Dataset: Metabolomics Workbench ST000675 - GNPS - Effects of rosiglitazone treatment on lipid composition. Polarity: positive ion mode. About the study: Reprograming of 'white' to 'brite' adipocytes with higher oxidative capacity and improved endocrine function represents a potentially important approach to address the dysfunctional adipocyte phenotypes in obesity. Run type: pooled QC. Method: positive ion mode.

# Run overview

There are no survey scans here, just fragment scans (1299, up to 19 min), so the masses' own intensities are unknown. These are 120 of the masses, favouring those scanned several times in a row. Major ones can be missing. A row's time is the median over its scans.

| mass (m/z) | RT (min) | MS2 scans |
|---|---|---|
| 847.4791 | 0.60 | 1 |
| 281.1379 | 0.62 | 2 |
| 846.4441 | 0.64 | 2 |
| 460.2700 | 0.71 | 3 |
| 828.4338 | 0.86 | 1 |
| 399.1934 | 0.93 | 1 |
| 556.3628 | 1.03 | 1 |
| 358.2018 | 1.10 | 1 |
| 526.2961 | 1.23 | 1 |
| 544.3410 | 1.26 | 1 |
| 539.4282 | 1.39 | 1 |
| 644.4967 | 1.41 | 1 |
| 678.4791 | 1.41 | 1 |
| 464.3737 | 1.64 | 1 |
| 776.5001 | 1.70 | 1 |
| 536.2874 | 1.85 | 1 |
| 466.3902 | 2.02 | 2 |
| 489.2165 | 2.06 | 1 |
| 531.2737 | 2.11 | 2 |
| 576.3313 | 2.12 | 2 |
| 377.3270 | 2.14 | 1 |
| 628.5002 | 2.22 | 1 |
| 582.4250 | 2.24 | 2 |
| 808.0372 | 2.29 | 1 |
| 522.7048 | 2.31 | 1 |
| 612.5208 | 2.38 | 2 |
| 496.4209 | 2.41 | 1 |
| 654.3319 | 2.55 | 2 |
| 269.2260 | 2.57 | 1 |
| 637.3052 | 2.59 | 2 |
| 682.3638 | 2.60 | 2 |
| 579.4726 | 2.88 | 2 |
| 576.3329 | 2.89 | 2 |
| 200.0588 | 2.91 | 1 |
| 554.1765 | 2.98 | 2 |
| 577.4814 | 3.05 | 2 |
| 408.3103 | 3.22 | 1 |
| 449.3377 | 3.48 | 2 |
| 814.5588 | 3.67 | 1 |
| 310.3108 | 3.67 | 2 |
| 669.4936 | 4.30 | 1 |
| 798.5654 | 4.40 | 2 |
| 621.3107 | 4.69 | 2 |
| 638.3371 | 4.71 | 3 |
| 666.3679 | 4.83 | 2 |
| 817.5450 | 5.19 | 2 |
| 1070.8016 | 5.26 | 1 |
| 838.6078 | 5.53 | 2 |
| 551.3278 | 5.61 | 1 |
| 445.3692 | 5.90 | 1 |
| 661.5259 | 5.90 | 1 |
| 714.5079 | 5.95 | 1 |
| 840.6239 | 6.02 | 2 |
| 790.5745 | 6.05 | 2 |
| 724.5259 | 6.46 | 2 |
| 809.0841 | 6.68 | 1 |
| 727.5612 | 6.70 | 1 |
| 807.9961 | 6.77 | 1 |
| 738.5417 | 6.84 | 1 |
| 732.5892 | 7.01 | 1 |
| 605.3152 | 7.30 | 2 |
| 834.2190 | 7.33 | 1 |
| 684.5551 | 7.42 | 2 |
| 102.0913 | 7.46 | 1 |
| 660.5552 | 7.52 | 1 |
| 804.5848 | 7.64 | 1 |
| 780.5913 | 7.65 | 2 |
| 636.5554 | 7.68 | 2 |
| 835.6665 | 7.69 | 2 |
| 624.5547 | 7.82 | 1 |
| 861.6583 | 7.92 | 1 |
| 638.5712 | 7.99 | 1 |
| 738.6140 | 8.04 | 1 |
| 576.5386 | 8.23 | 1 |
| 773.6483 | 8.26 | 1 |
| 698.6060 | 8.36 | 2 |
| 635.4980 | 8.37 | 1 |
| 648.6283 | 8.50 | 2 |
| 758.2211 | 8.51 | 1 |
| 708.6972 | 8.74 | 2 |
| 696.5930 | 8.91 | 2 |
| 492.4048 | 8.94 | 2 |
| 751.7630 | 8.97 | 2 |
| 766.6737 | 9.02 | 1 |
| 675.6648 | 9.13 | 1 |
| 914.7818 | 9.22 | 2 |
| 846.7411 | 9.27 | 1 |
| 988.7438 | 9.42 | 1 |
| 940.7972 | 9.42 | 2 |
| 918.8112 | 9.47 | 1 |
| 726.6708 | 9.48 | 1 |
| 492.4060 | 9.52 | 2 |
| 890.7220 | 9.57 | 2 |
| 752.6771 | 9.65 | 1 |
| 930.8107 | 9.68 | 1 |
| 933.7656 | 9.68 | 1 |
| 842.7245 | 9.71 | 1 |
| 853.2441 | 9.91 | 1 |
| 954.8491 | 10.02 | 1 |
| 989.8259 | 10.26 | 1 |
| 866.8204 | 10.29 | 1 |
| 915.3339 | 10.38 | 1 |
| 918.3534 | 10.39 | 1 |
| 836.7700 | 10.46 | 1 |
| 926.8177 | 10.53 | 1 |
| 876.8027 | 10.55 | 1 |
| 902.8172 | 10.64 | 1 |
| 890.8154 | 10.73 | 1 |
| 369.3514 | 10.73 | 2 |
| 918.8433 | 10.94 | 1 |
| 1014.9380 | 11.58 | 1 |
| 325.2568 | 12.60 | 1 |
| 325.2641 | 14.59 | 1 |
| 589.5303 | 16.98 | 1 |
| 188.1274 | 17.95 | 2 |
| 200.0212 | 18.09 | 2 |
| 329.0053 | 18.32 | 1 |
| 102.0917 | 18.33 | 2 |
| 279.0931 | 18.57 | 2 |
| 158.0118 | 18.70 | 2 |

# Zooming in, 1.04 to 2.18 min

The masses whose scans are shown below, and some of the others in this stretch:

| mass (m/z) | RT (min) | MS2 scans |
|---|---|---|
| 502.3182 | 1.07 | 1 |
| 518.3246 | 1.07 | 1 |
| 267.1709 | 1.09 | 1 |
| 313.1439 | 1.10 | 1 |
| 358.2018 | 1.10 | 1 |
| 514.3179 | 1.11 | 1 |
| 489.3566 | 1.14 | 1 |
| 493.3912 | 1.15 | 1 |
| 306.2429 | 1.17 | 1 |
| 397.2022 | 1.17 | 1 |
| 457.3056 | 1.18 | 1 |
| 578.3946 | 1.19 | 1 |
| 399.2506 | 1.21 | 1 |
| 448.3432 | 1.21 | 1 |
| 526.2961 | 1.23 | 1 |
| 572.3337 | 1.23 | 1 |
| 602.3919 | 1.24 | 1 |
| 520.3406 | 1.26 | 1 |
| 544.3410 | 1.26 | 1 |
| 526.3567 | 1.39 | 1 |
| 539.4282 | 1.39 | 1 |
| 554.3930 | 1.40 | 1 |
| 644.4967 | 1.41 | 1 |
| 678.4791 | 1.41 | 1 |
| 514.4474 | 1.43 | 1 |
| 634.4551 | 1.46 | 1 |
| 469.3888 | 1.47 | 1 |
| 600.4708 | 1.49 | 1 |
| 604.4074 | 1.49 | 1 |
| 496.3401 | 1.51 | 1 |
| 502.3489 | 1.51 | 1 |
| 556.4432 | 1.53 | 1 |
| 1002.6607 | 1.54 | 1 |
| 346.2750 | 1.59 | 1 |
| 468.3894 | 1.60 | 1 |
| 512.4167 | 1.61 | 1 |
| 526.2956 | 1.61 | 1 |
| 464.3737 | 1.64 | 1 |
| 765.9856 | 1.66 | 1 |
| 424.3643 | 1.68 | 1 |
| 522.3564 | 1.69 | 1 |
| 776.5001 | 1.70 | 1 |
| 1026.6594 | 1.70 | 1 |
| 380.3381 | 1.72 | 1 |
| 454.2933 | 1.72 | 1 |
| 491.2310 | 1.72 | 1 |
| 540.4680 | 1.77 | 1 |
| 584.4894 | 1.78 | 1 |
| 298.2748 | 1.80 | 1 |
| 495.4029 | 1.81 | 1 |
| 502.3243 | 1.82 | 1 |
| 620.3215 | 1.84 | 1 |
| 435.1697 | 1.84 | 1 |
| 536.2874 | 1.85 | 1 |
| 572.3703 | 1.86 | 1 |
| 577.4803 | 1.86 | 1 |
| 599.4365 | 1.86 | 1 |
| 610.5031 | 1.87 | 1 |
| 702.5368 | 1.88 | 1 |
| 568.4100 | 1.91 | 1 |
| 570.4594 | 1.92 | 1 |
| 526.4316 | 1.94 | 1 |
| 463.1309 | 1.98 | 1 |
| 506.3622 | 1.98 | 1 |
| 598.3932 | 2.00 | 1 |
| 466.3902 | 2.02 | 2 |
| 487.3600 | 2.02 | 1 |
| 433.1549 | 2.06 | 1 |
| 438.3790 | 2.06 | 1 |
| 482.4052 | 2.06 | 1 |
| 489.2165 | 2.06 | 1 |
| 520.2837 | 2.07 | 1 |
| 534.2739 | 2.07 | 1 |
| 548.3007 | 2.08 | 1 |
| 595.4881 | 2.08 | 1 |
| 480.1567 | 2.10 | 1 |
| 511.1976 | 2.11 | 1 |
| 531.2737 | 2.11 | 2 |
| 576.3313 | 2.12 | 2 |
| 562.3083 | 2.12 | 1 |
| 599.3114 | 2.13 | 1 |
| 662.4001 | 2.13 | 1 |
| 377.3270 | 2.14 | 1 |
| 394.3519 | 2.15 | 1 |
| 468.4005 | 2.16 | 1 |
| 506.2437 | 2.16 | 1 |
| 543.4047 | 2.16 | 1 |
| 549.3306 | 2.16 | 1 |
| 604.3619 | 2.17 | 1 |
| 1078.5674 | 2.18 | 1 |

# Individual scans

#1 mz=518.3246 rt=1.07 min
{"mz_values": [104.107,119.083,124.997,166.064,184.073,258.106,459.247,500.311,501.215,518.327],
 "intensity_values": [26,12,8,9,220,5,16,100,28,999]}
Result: C26H49NO7P+; most likely C26H48NO7P as [M+H]+. No structure assigned. Estimated probability 0.85. Class: Glycerophospholipids.
Peak formulas, by exact mass: 104.107 C5H14NO+; 184.073 C5H15NO4P+; 518.327 C26H49NO7P+ (precursor)

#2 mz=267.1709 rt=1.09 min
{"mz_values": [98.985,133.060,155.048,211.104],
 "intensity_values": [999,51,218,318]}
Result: Best structure, with high confidence: Tributyl phosphate, CCCCOP(=O)(OCCCC)OCCCC (C12H27O4P, [M+H]+). Estimated probability 0.92.
Structure candidates for C12H27O4P [M+H]+, most likely first: Tributyl phosphate, CCCCOP(=O)(OCCCC)OCCCC (92%); other (8%)
Peak formulas, by exact mass: 98.985 H4O4P+; 155.048 C4H12O4P+

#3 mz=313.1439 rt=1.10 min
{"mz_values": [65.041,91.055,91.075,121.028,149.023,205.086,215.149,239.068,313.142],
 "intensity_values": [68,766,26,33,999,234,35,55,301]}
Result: The ion is C19H21O4+. Estimated probability 1.00. Class: Benzene and substituted derivatives.
Peak formulas, by exact mass: 91.055 C7H7+; 149.023 C8H5O3+; 205.086 C12H13O3+; 313.142 C19H21O4+ (precursor)

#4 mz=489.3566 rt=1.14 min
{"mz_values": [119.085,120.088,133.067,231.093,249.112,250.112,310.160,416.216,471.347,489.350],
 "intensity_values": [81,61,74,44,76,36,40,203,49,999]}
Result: Precursor loses H2O to 471.347. Low-mass fragments fit 119.085 C9H11+. No confident formula. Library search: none.

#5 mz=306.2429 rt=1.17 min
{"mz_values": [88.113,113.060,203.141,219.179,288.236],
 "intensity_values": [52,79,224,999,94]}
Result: Ion formula probably C19H32NO2+. The call may need more than this one scan. Some main peaks are unassigned, so the spectrum may be mixed.

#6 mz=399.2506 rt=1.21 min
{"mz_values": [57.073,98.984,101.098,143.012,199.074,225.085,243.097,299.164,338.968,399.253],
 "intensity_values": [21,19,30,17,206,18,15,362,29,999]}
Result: Level 2: Tri(butoxyethyl)phosphate | C18H39O7P | [M+H]+ | CCCCOCCOP(=O)(OCCOCCCC)OCCOCCCC Ambiguous: CCCCOC(C)OP(=O)(OC(C)OCCCC)OC(C)OCCCC fits too. Belongs to Organic acids and derivatives / Organic phosphoric acids and derivatives.
Peak formulas, by exact mass: 98.984 H4O4P+; 143.012 C2H8O5P+; 199.074 C6H16O5P+; 299.164 C12H28O6P+; 399.253 C18H40O7P+ (precursor)

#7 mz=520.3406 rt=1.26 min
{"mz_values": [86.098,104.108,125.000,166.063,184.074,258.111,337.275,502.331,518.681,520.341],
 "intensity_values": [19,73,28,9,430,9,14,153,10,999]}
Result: Lipid: LPC 18:2 (C26H50NO7P, [M+H]+).
Peak formulas, by exact mass: 104.108 C5H14NO+; 125.000 C2H6O4P+; 184.074 C5H15NO4P+; 502.331 C26H49NO6P+ loss of H2O; 520.341 C26H51NO7P+ (precursor)

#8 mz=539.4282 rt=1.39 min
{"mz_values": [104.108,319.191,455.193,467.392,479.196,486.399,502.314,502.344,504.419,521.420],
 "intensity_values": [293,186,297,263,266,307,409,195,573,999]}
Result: Precursor loses H2O to 521.420. Low-mass fragments fit 104.108 C5H14NO+. Commonly read as 104.108 (choline), though other structures fit. No confident formula. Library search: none.

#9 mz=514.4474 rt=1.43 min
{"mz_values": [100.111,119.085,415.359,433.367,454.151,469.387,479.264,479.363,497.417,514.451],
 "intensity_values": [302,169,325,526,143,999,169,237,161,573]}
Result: Candidate ion formulas, none certain: C30H60NO5+ 0.82. If C30H60NO5+: assigned product ions: 469.387 C28H53O5+, 433.367 C28H49O3+, 415.359 C28H47O2+, 119.085 C9H11+. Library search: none.

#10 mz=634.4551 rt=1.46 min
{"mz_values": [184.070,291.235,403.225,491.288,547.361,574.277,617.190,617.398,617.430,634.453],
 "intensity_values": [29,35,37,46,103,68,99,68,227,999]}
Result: Ion formula probably C33H64NO10+. A better scan would help confirm this.

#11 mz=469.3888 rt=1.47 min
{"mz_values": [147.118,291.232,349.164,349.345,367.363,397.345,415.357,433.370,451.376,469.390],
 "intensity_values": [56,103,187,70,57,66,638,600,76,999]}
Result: C28H53O5+; most likely C28H52O5 as [M+H]+. No structure assigned. Estimated probability 0.85.
Peak formulas, by exact mass: 147.118 C11H15+; 349.345 C24H45O+; 397.345 C28H45O+; 415.357 C28H47O2+ loss of 3 H2O; 433.370 C28H49O3+ loss of 2 H2O; 469.390 C28H53O5+ (precursor)

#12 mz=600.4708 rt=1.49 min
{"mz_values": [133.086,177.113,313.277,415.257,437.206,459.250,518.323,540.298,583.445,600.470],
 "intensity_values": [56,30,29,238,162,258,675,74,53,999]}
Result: The ion is C30H66NO10+. A better scan would help confirm this.

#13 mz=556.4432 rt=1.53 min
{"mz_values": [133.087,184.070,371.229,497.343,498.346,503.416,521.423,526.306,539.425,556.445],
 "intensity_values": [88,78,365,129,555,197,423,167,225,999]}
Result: The ion is C28H62NO9+. A better scan would help confirm this.

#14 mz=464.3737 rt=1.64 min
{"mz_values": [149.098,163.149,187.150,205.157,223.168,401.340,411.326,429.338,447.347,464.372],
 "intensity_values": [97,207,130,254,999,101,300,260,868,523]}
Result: C28H50NO4+; most likely C28H46O4 as [M+NH4]+. No structure assigned. Estimated probability 0.76.
Peak formulas, by exact mass: 163.149 C12H19+; 223.168 C14H23O2+; 401.340 C27H45O2+ loss of CH5NO2; 411.326 C28H43O2+ loss of 2 H2O + NH3; 429.338 C28H45O3+ loss of H2O + NH3; 447.347 C28H47O4+ loss of NH3; 464.372 C28H50NO4+ (precursor)

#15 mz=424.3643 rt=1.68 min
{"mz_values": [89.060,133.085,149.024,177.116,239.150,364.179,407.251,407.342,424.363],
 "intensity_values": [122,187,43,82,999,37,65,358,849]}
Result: [M+NH4]+ of C22H46O6; probably Laureth-5, CCCCCCCCCCCCOCCOCCOCCOCCOCCO or a near isomer. Estimated probability 0.72. Class: Organooxygen compounds. A better scan would help confirm this.
Peak formulas, by exact mass: 239.150 C10H23O6+; 424.363 C22H50NO6+ (precursor)

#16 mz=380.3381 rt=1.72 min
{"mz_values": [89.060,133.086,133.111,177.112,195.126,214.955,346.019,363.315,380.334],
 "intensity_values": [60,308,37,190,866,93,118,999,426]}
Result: The ion is C20H46NO5+.

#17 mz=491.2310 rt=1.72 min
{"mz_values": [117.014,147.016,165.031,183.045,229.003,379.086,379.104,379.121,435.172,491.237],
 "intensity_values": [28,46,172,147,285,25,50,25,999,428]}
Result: Ion formula probably C23H41O7P2+. Estimated probability 0.59. Class: Benzene and substituted derivatives.
Peak formulas, by exact mass: 165.031 C5H10O4P+; 183.045 C12H7O2+; 229.003 C5H11O6P2+; 435.172 C19H33O7P2+ loss of C4H8; 491.237 C23H41O7P2+ (precursor)

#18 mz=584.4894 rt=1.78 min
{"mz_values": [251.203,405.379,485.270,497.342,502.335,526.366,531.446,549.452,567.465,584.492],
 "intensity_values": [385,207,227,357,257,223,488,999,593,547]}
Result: Tentatively murisolinone, CCCCCCCCCCCC(O)C1CCC(C(O)CCCCCCCCCCC2CC(CC(C)=O)C(=O)O2)O1 or a related isomer (C34H62O6, [M+NH4]+).

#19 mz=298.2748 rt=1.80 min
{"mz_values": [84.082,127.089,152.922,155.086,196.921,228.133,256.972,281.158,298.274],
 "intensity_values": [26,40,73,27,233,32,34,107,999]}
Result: Ion formula probably C18H36NO2+.

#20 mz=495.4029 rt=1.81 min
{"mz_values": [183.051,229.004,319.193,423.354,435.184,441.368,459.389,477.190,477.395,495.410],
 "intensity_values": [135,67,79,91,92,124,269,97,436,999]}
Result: Precursor loses H2O to 477.395. No confident formula. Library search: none.

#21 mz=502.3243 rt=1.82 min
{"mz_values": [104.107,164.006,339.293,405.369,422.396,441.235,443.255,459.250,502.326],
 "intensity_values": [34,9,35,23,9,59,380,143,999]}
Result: Likely the lipid LPC O-16:1 (C24H50NO6P, [M+Na]+). Estimated probability 0.83.
Peak formulas, by exact mass: 104.107 C5H14NO+; 443.255 C21H41NaO6P+ loss of C3H9N; 502.326 C24H50NNaO6P+ (precursor)

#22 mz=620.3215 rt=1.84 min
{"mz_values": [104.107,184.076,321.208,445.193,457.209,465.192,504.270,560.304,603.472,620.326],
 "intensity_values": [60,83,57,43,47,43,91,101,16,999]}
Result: Precursor loses C2H4O2 to 560.304. Low-mass fragments fit 104.107 C5H14NO+. Commonly read as 104.107 (choline), though other structures fit. Candidate ion formulas, none certain: C29H51NO11P+ 0.09. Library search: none.

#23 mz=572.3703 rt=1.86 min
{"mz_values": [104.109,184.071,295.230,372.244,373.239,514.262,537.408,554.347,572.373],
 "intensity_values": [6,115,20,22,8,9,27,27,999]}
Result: C30H55NO7P+; most likely C30H54NO7P as [M+H]+. No structure assigned.

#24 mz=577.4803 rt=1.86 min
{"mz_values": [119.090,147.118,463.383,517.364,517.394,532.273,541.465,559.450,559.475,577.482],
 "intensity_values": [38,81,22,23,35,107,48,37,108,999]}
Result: Ion formula probably C36H65O5+.

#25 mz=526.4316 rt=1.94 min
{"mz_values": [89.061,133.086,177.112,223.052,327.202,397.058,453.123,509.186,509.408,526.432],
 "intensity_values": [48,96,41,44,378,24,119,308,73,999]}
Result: C27H60NO8+; most likely C27H56O8 as [M+NH4]+. No structure assigned. Estimated probability 0.90.
Peak formulas, by exact mass: 327.202 C14H31O8+; 509.408 C27H57O8+ loss of NH3; 526.432 C27H60NO8+ (precursor)

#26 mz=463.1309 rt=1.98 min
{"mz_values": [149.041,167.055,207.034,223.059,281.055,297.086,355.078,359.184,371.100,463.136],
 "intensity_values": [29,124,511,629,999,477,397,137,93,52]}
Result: Likely siloxane background ion. Estimated probability 0.95.

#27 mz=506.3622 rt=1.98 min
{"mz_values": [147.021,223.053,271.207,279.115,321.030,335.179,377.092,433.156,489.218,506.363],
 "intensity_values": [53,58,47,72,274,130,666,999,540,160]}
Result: Ion formula probably C26H53NO6P+. Some main peaks are unassigned, so the spectrum may be mixed.

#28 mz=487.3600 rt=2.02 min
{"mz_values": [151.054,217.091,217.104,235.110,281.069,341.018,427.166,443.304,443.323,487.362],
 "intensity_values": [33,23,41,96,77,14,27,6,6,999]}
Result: The ion is C25H52NaO7+. This ion alone may not settle the call.

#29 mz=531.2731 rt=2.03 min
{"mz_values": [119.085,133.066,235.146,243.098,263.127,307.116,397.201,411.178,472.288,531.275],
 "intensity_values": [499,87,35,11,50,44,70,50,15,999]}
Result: Ion formula probably C33H39O6+. This ion alone may not settle the call. Estimated probability 0.84.
Peak formulas, by exact mass: 119.085 C9H11+; 133.066 C9H9O+; 263.127 C15H19O4+; 307.116 C16H19O6+; 397.201 C24H29O5+; 411.178 C24H27O6+; 531.275 C33H39O6+ (precursor)

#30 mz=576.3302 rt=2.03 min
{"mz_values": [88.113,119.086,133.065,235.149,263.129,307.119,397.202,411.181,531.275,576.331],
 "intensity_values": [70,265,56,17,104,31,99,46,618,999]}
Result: Precursor loses C2H7N to 531.275. Low-mass fragments fit 119.086 C9H11+. Candidate ion formulas, none certain: C28H51NO9P+ 0.35; C35H46NO6+ 0.11. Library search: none.

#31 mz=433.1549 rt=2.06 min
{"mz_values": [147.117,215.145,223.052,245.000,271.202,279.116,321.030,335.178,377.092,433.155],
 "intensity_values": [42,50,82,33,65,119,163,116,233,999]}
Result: Precursor loses C4H8 to 377.092, H3PO4 to 335.178. Low-mass fragments fit 147.117 C11H15+. No confident formula. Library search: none.

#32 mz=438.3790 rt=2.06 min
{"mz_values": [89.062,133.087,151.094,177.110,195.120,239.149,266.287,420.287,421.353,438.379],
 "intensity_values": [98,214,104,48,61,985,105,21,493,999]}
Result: C23H52NO6+; most likely C23H48O6 as [M+NH4]+. No structure assigned. Estimated probability 0.98. Class: Organooxygen compounds.
Structure candidates for C23H48O6 [M+NH4]+, most likely first: 2-[2-[2-[2-(2-tridecoxyethoxy)ethoxy]ethoxy]ethoxy]ethanol, CCCCCCCCCCCCCOCCOCCOCCOCCOCCO (20%); CCCCCCCCCCCC(C)OCCOCCOCCOCCOCCO (in silico) (8%); CC(C)CC(C)CCCC(C)CCOCCOCCOCCOCCOCCO (3%); other (69%)
Peak formulas, by exact mass: 239.149 C10H23O6+; 421.353 C23H49O6+ loss of NH3; 438.379 C23H52NO6+ (precursor)

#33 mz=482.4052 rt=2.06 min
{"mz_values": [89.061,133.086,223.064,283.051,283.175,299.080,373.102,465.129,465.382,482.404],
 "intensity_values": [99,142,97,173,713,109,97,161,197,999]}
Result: C25H56NO7+; most likely C25H52O7 as [M+NH4]+. No structure assigned. A better scan would help confirm this. Estimated probability 0.87.
Structure candidates for C25H52O7 [M+NH4]+, most likely first: CCCCCCCCCCCCCOCCOCCOCCOCCOCCOCCO (23%); CCCCCCCCCCCC(C)OCCOCCOCCOCCOCCOCCO (in silico) (4%); other (73%)
Peak formulas, by exact mass: 283.175 C12H27O7+; 465.382 C25H53O7+ loss of NH3; 482.404 C25H56NO7+ (precursor)

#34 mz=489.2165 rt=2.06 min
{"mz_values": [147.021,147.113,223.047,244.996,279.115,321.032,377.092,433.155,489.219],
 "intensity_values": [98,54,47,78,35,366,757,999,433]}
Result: Ion formula probably C23H39O7P2+. This ion alone may not settle the call. Estimated probability 0.76.
Peak formulas, by exact mass: 147.021 C5H8O3P+; 377.092 C15H23O7P2+; 433.155 C19H31O7P2+ loss of C4H8; 489.219 C23H39O7P2+ (precursor)

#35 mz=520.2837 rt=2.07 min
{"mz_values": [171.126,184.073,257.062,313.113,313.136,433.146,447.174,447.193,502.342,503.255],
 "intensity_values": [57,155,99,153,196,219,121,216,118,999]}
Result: Candidate ion formulas, none certain: C30H38N3O5+ 0.09. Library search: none.

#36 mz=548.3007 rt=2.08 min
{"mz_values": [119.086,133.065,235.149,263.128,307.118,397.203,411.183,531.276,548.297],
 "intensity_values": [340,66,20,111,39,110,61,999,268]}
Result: C33H42NO6+; most likely C33H38O6 as [M+NH4]+. No structure assigned. Estimated probability 0.90.
Peak formulas, by exact mass: 119.086 C9H11+; 133.065 C9H9O+; 263.128 C15H19O4+; 397.203 C24H29O5+; 411.183 C24H27O6+; 531.276 C33H39O6+ loss of NH3; 548.297 C33H42NO6+ (precursor)

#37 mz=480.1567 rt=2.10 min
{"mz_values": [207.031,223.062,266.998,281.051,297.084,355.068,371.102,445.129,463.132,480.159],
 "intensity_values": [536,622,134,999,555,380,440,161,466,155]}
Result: Precursor loses NH3 to 463.132. No confident formula. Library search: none.

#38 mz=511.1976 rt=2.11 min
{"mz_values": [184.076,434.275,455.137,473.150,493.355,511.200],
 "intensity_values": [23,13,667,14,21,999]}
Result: C23H38NaO7P2+; most likely C23H38O7P2 as [M+Na]+. No structure assigned. This ion alone may not settle the call. Estimated probability 0.76.
Peak formulas, by exact mass: 455.137 C19H30NaO7P2+ loss of C4H8; 511.200 C23H38NaO7P2+ (precursor)

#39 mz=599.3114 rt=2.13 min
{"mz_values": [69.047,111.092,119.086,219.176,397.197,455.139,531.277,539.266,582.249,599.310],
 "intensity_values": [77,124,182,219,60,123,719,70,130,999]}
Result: Low-mass fragments fit 119.086 C9H11+, 111.092 C6H11N2+. No confident formula. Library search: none.

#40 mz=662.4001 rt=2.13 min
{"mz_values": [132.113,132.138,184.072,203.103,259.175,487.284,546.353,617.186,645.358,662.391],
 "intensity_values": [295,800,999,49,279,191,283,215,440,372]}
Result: Low-mass fragments fit 132.138 C7H18NO+, 132.113 C5H14N3O+. No confident formula. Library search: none.

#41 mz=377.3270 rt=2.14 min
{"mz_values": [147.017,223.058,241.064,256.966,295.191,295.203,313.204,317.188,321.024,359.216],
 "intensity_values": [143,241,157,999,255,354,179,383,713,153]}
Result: Ion formula probably C21H45O5+. A better scan would help confirm this.

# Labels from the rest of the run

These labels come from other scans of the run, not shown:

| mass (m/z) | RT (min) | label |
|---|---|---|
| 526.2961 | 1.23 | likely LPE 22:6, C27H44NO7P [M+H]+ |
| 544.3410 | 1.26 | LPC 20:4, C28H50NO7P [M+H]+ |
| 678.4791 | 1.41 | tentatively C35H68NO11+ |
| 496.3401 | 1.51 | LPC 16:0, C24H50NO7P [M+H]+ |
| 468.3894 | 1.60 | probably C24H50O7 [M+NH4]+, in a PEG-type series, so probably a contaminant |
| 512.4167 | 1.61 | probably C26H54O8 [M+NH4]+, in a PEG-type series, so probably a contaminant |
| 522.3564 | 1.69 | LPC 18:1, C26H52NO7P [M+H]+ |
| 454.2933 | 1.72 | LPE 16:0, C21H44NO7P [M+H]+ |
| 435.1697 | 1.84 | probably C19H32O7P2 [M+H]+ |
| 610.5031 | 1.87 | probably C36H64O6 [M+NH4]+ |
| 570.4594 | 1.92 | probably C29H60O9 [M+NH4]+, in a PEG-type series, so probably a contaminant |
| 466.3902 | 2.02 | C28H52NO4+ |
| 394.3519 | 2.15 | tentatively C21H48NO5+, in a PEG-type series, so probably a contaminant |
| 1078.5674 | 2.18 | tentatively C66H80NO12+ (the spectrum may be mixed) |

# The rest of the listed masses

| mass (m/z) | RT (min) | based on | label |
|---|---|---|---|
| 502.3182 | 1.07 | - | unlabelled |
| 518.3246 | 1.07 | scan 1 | probably C26H48NO7P [M+H]+ |
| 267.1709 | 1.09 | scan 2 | Tributyl phosphate, C12H27O4P [M+H]+, usually a lab contaminant |
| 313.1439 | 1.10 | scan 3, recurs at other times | C19H21O4+ (perhaps background, or a peak's tail) |
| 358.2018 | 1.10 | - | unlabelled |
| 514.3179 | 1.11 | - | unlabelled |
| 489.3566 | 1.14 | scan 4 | unlabelled |
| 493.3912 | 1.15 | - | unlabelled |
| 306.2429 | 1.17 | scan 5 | tentatively C19H32NO2+ (the spectrum may be mixed) |
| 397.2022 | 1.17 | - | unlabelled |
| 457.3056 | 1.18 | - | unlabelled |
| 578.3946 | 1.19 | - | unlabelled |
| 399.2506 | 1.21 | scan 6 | putatively Tri(butoxyethyl)phosphate or an isomer, C18H39O7P [M+H]+, usually a lab contaminant |
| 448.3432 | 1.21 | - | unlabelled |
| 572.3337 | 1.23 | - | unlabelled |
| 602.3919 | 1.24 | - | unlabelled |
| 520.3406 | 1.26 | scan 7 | LPC 18:2, C26H50NO7P [M+H]+ |
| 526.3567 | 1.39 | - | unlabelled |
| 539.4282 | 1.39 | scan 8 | unlabelled |
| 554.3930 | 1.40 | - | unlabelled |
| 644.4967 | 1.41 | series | likely a PEG-type polymer or detergent, one of a series with steps of C2H4O |
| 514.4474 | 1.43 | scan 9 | unlabelled |
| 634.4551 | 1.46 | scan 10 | tentatively C33H64NO10+ |
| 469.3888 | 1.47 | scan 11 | probably C28H52O5 [M+H]+ |
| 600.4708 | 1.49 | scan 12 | probably C30H66NO10+, in a PEG-type series, so probably a contaminant |
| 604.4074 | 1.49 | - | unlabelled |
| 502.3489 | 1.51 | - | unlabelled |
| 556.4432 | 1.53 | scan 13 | probably C28H62NO9+, in a PEG-type series, so probably a contaminant |
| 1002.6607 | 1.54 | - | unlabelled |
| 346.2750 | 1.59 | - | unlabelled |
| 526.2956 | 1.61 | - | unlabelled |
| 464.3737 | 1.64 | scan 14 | probably C28H46O4 [M+NH4]+ |
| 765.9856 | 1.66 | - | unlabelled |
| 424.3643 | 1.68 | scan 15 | likely Laureth-5 or an isomer, C22H46O6 [M+NH4]+, usually a lab contaminant |
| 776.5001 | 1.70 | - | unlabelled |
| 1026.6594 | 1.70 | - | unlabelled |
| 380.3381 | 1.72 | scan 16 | probably C20H46NO5+, in a PEG-type series, so probably a contaminant |
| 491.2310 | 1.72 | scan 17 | tentatively C23H41O7P2+ |
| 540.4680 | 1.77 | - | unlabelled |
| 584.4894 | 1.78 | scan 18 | tentatively murisolinone or an isomer, C34H62O6 [M+NH4]+ |
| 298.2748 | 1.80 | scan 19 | tentatively C18H36NO2+ |
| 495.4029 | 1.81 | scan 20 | unlabelled |
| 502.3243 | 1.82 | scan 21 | likely LPC O-16:1, C24H50NO6P [M+Na]+ |
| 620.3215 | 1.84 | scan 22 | unlabelled |
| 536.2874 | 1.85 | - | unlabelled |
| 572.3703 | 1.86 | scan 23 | probably C30H54NO7P [M+H]+ |
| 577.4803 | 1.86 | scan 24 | tentatively C36H65O5+ |
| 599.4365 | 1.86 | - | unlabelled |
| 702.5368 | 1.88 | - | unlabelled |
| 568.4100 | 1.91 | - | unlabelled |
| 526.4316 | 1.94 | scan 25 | probably C27H56O8 [M+NH4]+, in a PEG-type series, so probably a contaminant |
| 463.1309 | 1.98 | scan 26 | probably a siloxane background ion |
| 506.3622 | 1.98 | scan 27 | tentatively C26H53NO6P+ (the spectrum may be mixed) |
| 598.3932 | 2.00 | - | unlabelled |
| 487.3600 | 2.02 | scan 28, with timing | probably [M+Na]+ of the molecule that gives 482.4052 (C25H52O7), in a PEG-type series, so probably a contaminant |
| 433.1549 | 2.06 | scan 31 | unlabelled |
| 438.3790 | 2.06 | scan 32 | probably C23H48O6 [M+NH4]+, in a PEG-type series, so probably a contaminant |
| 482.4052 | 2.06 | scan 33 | probably C25H52O7 [M+NH4]+, in a PEG-type series, so probably a contaminant |
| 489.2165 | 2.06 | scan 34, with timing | probably [M+H]+ of the molecule that gives 511.1976 (C23H38O7P2) |
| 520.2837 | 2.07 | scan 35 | unlabelled |
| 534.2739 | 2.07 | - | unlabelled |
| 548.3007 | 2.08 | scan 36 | probably C33H38O6 [M+NH4]+ |
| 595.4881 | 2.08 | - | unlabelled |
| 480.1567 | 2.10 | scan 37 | unlabelled |
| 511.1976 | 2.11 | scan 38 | probably C23H38O7P2 [M+Na]+ |
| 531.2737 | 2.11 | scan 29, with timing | probably [M+H]+ of the molecule that gives 548.3007 (C33H38O6) |
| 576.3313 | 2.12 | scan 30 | unlabelled |
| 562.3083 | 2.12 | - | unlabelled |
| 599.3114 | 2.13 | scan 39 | unlabelled |
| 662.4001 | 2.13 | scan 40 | unlabelled |
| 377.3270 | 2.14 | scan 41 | tentatively C21H45O5+ |
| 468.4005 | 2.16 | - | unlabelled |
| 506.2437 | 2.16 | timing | probably [M+NH4]+ of the molecule that gives 511.1976 (C23H38O7P2) |
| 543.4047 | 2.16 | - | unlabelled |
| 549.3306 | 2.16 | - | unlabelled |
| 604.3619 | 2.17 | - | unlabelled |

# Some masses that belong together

- At 2.06 min, 2 masses probably come from one molecule, C25H52O7, in a PEG-type series, so probably a contaminant: 482.4052 [M+NH4]+ and 487.3600 [M+Na]+.
- At 2.08 min, 2 masses probably come from one molecule, C33H38O6: 548.3007 [M+NH4]+ and 531.2737 [M+H]+.
- At 2.11 min, 3 masses probably come from one molecule, C23H38O7P2: 511.1976 [M+Na]+, 489.2165 [M+H]+ and 506.2437 [M+NH4]+.